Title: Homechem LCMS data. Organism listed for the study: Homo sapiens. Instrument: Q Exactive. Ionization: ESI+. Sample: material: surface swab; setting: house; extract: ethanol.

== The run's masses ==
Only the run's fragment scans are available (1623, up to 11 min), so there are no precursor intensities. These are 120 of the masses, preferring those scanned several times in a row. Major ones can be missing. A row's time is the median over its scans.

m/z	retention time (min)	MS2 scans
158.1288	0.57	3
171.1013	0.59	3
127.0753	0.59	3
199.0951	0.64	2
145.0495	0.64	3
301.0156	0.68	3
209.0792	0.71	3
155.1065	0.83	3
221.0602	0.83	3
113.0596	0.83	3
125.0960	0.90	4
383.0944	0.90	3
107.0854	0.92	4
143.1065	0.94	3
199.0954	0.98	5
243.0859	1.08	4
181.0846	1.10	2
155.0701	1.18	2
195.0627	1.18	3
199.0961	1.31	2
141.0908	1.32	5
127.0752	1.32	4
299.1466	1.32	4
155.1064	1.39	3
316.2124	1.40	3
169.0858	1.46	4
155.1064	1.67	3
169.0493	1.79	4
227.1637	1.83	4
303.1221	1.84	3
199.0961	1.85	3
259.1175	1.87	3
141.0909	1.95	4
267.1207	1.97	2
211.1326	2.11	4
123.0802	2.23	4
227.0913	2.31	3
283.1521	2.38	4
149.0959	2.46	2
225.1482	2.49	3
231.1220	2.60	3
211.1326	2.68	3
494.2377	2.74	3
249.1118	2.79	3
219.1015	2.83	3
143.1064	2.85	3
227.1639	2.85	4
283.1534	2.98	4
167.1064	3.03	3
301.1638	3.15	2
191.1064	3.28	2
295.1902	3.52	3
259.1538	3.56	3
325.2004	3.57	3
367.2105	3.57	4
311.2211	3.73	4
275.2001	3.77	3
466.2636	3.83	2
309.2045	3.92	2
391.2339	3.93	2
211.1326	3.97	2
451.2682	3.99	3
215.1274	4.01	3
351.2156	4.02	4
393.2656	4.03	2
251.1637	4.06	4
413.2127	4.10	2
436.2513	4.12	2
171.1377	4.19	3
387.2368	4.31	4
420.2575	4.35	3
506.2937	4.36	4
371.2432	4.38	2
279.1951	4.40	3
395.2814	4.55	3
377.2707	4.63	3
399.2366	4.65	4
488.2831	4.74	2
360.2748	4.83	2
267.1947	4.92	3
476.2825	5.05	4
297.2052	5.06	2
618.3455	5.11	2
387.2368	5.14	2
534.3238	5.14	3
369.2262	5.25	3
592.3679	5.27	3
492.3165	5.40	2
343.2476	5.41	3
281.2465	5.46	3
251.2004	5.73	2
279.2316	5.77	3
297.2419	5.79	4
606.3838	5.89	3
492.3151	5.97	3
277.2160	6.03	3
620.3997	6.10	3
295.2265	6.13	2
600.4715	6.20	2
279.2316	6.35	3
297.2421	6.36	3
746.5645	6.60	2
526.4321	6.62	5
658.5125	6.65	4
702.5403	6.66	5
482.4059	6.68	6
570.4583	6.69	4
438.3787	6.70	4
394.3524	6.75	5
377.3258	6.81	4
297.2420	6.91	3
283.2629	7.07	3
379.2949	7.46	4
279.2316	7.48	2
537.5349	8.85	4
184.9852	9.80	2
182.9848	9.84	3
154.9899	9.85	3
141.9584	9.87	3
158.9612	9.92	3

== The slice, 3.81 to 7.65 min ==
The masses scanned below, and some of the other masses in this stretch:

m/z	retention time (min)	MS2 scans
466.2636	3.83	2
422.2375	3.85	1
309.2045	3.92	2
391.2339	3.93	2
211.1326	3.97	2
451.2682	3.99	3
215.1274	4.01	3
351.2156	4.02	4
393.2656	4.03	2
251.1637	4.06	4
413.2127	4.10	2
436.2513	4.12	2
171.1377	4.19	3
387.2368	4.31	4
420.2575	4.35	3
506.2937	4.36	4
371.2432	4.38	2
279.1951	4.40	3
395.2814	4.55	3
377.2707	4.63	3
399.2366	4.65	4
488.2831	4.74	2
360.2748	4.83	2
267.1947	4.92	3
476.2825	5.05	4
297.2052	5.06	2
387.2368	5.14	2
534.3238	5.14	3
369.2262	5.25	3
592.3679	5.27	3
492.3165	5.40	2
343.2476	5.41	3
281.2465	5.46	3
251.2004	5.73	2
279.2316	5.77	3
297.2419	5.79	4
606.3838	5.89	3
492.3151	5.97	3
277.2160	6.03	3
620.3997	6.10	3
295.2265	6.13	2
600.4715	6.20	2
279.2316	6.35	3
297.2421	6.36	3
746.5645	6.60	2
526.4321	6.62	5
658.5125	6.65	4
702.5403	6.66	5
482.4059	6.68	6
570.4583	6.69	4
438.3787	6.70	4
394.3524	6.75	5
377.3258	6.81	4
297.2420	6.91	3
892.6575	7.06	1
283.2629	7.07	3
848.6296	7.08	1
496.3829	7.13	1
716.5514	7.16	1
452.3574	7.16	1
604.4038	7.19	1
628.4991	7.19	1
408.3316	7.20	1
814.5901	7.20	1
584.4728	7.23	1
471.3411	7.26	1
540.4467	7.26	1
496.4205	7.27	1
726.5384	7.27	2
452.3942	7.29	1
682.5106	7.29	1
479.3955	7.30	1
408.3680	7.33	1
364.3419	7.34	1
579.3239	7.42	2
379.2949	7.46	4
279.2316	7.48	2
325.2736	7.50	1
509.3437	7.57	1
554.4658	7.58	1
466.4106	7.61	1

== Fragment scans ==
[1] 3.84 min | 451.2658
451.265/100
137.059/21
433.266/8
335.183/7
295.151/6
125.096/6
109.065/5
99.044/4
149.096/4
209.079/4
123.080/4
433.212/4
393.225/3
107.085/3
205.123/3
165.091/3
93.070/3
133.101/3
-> Fragments with one fitting formula: 149.096 C10H13O+, 109.065 C7H9O+, 107.085 C8H11+, 99.044 C5H7O2+, 93.070 C7H9+.

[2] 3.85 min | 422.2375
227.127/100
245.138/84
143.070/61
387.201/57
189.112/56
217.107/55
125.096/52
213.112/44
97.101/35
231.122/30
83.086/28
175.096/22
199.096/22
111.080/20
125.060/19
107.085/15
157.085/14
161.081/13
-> Neutral losses: H2O + NH3 to 387.201. Best ion formula, uncertain: C19H36NO9+.

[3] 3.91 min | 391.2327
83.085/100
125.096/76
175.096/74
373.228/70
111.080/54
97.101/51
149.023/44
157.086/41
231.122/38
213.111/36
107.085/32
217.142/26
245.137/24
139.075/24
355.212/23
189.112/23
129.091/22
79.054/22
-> Neutral losses: 2 H2O to 355.212. Best ion formula, uncertain: C19H35O8+.

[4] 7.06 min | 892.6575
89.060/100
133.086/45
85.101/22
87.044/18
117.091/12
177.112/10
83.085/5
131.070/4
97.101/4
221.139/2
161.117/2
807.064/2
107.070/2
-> [M+NH4]+ of C44H90O16; a weak lead is CCCCCCCCCCCCCCOCCOCCOCCOCCOCCOCCOCCOCCOCCOCCOCCOCCOCCOCCOCCO or something close to it.
Candidates for C44H90O16 [M+NH4]+, with the chance of each:
CCCCCCCCCCCCCCOCCOCCOCCOCCOCCOCCOCCOCCOCCOCCOCCOCCOCCOCCOCCO, p=0.33
not listed, p=0.67

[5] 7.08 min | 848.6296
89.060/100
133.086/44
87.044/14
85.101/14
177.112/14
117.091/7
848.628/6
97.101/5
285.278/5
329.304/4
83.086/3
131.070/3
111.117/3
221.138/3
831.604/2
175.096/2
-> Ion C42H90NO15+, likely [M+NH4]+ of C42H86O15; structure open. Class: Organooxygen compounds.
Candidates for C42H86O15 [M+NH4]+, with the chance of each:
CCCCCCCCCCCCCCOCCOCCOCCOCCOCCOCCOCCOCCOCCOCCOCCOCCOCCOCCO, p=0.47
not listed, p=0.53

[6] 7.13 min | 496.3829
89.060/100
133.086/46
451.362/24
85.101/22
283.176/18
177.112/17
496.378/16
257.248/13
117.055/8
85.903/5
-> Neutral losses: CH3NO to 451.362. Ion C25H54NO8+, likely [M+NH4]+ of C25H50O8; structure open. Class: Carboxylic acids and derivatives.
Candidates for C25H50O8 [M+NH4]+, with the chance of each:
CCCCCCCCCCCCOCCOCCOCCOCCOCCOCCOC=O (in silico), p=0.16
not listed, p=0.84

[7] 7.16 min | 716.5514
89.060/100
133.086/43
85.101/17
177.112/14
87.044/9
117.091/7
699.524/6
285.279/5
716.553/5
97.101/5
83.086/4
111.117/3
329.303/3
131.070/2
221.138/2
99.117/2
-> [M+NH4]+ of C36H74O12; a weak lead is CCCCCCCCCCCCCCOCCOCCOCCOCCOCCOCCOCCOCCOCCOCCOCCO or something close to it. Class: Organooxygen compounds.

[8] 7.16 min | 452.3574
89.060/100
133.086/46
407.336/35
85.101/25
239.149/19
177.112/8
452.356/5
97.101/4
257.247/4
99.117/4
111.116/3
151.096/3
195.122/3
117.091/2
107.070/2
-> Neutral losses: CH3NO to 407.336. Ion C23H50NO7+, likely [M+NH4]+ of C23H46O7; structure open. Class: Carboxylic acids and derivatives.

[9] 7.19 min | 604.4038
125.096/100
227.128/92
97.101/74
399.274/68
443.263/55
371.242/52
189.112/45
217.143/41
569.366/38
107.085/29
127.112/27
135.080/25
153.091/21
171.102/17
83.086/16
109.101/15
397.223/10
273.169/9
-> Neutral losses: H2O + NH3 to 569.366. Ion C31H58NO10+, likely [M+NH4]+ of C31H54O10; structure open.

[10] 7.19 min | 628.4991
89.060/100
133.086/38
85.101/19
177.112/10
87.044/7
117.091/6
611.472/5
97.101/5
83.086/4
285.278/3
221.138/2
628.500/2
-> [M+NH4]+ of C32H66O10; a weak lead is CCCCCCCCCCCCCCOCCOCCOCCOCCOCCOCCOCCOCCOCCO or something close to it. Class: Organooxygen compounds.

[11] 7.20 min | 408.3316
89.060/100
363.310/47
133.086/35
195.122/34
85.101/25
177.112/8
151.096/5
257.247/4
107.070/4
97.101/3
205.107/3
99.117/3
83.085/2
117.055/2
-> Neutral losses: CH3NO to 363.310. [M+NH4]+ of C21H42O6; a weak lead is 2-[2-[2-(2-dodecoxyethoxy)ethoxy]ethoxy]ethyl formate, CCCCCCCCCCCCOCCOCCOCCOCCOC=O or something close to it. Class: Carboxylic acids and derivatives.

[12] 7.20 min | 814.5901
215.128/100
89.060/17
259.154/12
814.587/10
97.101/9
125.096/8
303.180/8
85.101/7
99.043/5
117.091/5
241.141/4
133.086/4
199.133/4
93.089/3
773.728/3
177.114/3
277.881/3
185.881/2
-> Best ion formula, uncertain: C41H84NO14+.
Candidates for C41H80O14 [M+NH4]+, with the chance of each:
CCCCCCCCCCCCOCCOCCOCCOCCOCCOCCOCCOCCOCCOCCOC(=O)CCCCCCCC(=O)O (in silico), p=0.19
not listed, p=0.81

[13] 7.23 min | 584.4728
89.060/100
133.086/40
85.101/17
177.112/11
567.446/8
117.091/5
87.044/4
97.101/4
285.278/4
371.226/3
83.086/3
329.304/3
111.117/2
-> [M+NH4]+ of C30H62O9; a weak lead is CCCCCCCCCCCCCCOCCOCCOCCOCCOCCOCCOCCOCCO or something close to it. Class: Organooxygen compounds.

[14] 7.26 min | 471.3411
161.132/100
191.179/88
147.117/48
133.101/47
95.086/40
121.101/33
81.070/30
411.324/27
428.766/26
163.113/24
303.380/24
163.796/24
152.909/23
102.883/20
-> Fragments with one fitting formula: 161.132 C12H17+, 133.101 C10H13+, 81.070 C6H9+.

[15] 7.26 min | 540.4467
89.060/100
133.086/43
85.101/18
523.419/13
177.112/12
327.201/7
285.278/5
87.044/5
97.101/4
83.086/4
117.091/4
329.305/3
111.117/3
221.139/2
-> Neutral losses: NH3 to 523.419. [M+NH4]+ of C28H58O8; a weak lead is CCCCCCCCCCCCCCOCCOCCOCCOCCOCCOCCOCCO or something close to it. Class: Organooxygen compounds.

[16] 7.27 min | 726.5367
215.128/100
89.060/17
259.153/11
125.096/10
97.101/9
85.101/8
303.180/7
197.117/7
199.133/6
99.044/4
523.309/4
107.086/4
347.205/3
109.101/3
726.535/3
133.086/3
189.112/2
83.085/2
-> Fragments with one fitting formula: 97.101 C7H13+, 89.060 C4H9O2+, 85.101 C6H13+. Often a marker: 89.060 (polyethylene glycol unit); isomers are possible.

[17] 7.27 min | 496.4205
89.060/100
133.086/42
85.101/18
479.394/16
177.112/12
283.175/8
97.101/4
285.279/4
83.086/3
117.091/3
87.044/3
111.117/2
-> Neutral losses: NH3 to 479.394. [M+NH4]+ of C26H54O7; a weak lead is 3,6,9,12,15,18-Hexaoxadotriacontan-1-ol, CCCCCCCCCCCCCCOCCOCCOCCOCCOCCOCCO or something close to it. Class: Organooxygen compounds.

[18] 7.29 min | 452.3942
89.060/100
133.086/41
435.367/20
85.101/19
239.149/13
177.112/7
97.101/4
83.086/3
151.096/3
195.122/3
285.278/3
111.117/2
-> Neutral losses: NH3 to 435.367. [M+NH4]+ of C24H50O6; a weak lead is CCCCCCCCCCCCCCOCCOCCOCCOCCOCCO or something close to it. Class: Organooxygen compounds.

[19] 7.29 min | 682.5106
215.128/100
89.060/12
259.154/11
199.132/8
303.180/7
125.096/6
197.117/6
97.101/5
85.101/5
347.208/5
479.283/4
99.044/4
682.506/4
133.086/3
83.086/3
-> Ion C35H72NO11+, likely [M+NH4]+ of C35H68O11; structure open.

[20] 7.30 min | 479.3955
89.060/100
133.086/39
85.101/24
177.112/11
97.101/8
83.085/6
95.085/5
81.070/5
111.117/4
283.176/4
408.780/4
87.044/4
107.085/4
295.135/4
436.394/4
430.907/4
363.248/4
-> Comes out with scan 17, and together they fit one molecule, C26H54O7, as [M+NH4]+ there and [M+H]+ here. [M+H]+ of C26H54O7; a weak lead is 3,6,9,12,15,18-Hexaoxadotriacontan-1-ol, CCCCCCCCCCCCCCOCCOCCOCCOCCOCCOCCO or something close to it. Class: Organooxygen compounds.

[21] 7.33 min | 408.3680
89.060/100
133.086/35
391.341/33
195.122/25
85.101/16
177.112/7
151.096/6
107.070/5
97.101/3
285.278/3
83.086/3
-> Neutral losses: NH3 to 391.341. [M+NH4]+ of C22H46O5; a weak lead is 2-[2-[2-(2-tetradecoxyethoxy)ethoxy]ethoxy]ethanol, CCCCCCCCCCCCCCOCCOCCOCCOCCO or something close to it. Class: Organooxygen compounds.

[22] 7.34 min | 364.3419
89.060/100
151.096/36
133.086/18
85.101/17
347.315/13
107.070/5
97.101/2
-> Neutral losses: NH3 to 347.315. [M+NH4]+ of C20H42O4; a weak lead is 2-[2-(2-tetradecoxyethoxy)ethoxy]ethanol, CCCCCCCCCCCCCCOCCOCCOCCO or something close to it. Class: Organooxygen compounds.

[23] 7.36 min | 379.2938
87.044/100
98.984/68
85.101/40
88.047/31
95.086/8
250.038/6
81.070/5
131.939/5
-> Fragments with one fitting formula: 95.086 C7H11+, 87.044 C4H7O2+, 85.101 C6H13+, 81.070 C6H9+.

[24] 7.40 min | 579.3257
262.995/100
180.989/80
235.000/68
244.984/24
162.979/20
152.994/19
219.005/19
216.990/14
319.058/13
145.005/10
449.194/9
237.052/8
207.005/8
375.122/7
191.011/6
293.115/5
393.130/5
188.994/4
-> Ion C28H52O10P+, likely [M+H]+ of C28H51O10P; structure open.
Candidates for C28H51O10P [M+H]+, with the chance of each:
CCCCOC(=O)CC(C(=O)OCCCC)P(=O)(OCCCC)C(CC(=O)OCCCC)C(=O)OCCCC (in silico), p=0.18
not listed, p=0.82

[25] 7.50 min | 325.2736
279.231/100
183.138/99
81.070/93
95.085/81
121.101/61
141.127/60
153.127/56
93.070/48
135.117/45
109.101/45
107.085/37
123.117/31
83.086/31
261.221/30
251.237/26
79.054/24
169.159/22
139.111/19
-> Neutral losses: C2H6O to 279.231. Ion C20H37O3+, likely [M+H]+ of C20H36O3; structure open. Class: Fatty Acyls.

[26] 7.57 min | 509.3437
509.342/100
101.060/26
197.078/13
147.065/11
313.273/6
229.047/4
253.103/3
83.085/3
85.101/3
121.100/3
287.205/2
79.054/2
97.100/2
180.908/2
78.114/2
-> Best ion formula, uncertain: C27H50NaO7+.

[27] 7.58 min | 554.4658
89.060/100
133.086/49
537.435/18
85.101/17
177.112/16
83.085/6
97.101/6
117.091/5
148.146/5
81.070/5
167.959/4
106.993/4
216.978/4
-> Fragments with one fitting formula: 133.086 C6H13O3+, 97.101 C7H13+, 89.060 C4H9O2+, 85.101 C6H13+, 83.085 C6H11+. Often a marker: 133.086 (polyethylene glycol unit), 89.060 (polyethylene glycol unit); isomers are possible.

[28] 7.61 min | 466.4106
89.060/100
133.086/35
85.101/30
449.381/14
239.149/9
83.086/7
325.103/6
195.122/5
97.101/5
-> [M+NH4]+ of C25H52O6; a weak lead is CCCCCCCCCCCCCCCOCCOCCOCCOCCOCCO or something close to it. Class: Organooxygen compounds.

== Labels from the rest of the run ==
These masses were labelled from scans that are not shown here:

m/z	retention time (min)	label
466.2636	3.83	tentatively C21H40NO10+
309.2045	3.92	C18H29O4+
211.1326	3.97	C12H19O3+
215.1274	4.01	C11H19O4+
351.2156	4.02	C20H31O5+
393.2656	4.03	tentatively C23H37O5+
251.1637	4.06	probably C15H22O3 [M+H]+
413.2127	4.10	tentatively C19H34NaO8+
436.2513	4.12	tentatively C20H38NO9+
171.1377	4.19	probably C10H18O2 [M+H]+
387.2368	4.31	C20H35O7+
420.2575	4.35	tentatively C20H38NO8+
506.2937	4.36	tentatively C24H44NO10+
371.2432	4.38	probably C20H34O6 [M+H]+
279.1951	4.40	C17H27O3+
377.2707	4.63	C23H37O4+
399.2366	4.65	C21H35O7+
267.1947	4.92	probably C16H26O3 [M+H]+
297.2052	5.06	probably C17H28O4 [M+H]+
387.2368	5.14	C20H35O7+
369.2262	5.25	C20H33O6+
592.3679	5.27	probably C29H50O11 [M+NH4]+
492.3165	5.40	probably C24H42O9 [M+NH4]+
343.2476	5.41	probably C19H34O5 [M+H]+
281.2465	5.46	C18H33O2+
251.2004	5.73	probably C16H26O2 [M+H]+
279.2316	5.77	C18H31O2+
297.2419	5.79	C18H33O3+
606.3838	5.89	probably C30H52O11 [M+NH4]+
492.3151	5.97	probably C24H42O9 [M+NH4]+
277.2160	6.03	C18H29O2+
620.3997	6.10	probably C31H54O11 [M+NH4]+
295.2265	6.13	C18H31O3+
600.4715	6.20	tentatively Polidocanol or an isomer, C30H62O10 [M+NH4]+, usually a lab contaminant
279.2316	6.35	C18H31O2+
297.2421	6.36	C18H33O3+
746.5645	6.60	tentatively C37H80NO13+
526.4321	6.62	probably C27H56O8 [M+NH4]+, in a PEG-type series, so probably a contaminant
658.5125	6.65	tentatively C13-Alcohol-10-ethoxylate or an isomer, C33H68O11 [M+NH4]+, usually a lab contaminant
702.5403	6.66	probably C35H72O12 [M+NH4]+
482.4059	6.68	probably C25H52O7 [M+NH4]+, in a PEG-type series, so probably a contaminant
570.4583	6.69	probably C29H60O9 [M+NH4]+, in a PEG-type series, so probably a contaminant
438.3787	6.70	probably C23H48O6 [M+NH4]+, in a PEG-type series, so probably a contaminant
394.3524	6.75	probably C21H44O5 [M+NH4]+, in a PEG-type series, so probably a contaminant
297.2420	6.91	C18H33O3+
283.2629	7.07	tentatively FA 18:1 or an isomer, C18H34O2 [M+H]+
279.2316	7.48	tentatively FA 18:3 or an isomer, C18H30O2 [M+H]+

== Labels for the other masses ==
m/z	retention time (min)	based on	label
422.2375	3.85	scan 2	tentatively C19H36NO9+
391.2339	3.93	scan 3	tentatively C19H35O8+
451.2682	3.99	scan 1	unlabelled
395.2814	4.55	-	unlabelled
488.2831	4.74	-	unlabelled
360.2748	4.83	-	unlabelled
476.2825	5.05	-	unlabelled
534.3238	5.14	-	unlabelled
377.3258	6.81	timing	probably [M+H]+ of the molecule that gives 394.3524 (C21H44O5), in a PEG-type series, so probably a contaminant
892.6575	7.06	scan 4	tentatively CCCCCCCCCCCCCCOCCOCCOCCOCCOCCOCCOCCOCCOCCOCCOCCOCCOCCOCCOCCO or an isomer, C44H90O16 [M+NH4]+, usually a lab contaminant
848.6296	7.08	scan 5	probably C42H86O15 [M+NH4]+, in a PEG-type series, so probably a contaminant
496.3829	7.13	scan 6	probably C25H50O8 [M+NH4]+, in a PEG-type series, so probably a contaminant
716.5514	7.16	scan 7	tentatively CCCCCCCCCCCCCCOCCOCCOCCOCCOCCOCCOCCOCCOCCOCCOCCO or an isomer, C36H74O12 [M+NH4]+, usually a lab contaminant
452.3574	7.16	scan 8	probably C23H46O7 [M+NH4]+, in a PEG-type series, so probably a contaminant
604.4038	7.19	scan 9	probably C31H54O10 [M+NH4]+
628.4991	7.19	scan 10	tentatively CCCCCCCCCCCCCCOCCOCCOCCOCCOCCOCCOCCOCCOCCO or an isomer, C32H66O10 [M+NH4]+, usually a lab contaminant
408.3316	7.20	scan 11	tentatively 2-[2-[2-(2-dodecoxyethoxy)ethoxy]ethoxy]ethyl formate or an isomer, C21H42O6 [M+NH4]+, usually a lab contaminant
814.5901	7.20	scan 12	tentatively C41H84NO14+
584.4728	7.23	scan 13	tentatively CCCCCCCCCCCCCCOCCOCCOCCOCCOCCOCCOCCOCCO or an isomer, C30H62O9 [M+NH4]+, usually a lab contaminant
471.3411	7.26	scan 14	unlabelled
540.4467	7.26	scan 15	tentatively CCCCCCCCCCCCCCOCCOCCOCCOCCOCCOCCOCCO or an isomer, C28H58O8 [M+NH4]+, usually a lab contaminant
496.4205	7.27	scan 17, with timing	probably [M+NH4]+ of the molecule that gives 479.3955 (tentatively 3,6,9,12,15,18-Hexaoxadotriacontan-1-ol or an isomer), usually a lab contaminant
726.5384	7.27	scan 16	unlabelled
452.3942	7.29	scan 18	tentatively CCCCCCCCCCCCCCOCCOCCOCCOCCOCCO or an isomer, C24H50O6 [M+NH4]+, usually a lab contaminant
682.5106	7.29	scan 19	probably C35H68O11 [M+NH4]+
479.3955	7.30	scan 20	tentatively 3,6,9,12,15,18-Hexaoxadotriacontan-1-ol or an isomer, C26H54O7 [M+H]+, usually a lab contaminant
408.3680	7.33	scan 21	tentatively 2-[2-[2-(2-tetradecoxyethoxy)ethoxy]ethoxy]ethanol or an isomer, C22H46O5 [M+NH4]+, usually a lab contaminant
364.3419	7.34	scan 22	tentatively 2-[2-(2-tetradecoxyethoxy)ethoxy]ethanol or an isomer, C20H42O4 [M+NH4]+, usually a lab contaminant
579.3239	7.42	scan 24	probably C28H51O10P [M+H]+
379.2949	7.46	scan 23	unlabelled
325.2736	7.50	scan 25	probably C20H36O3 [M+H]+
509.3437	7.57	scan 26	tentatively C27H50NaO7+
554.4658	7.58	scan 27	unlabelled
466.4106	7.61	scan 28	tentatively CCCCCCCCCCCCCCCOCCOCCOCCOCCOCCO or an isomer, C25H52O6 [M+NH4]+, usually a lab contaminant

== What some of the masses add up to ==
- At 6.75 min, 2 masses probably come from one molecule, C21H44O5, in a PEG-type series, so probably a contaminant: 394.3524 [M+NH4]+ and 377.3258 [M+H]+.
- At 7.30 min, 2 masses probably come from one molecule, tentatively 3,6,9,12,15,18-Hexaoxadotriacontan-1-ol or an isomer (C26H54O7), usually a lab contaminant: 479.3955 [M+H]+ and 496.4205 [M+NH4]+.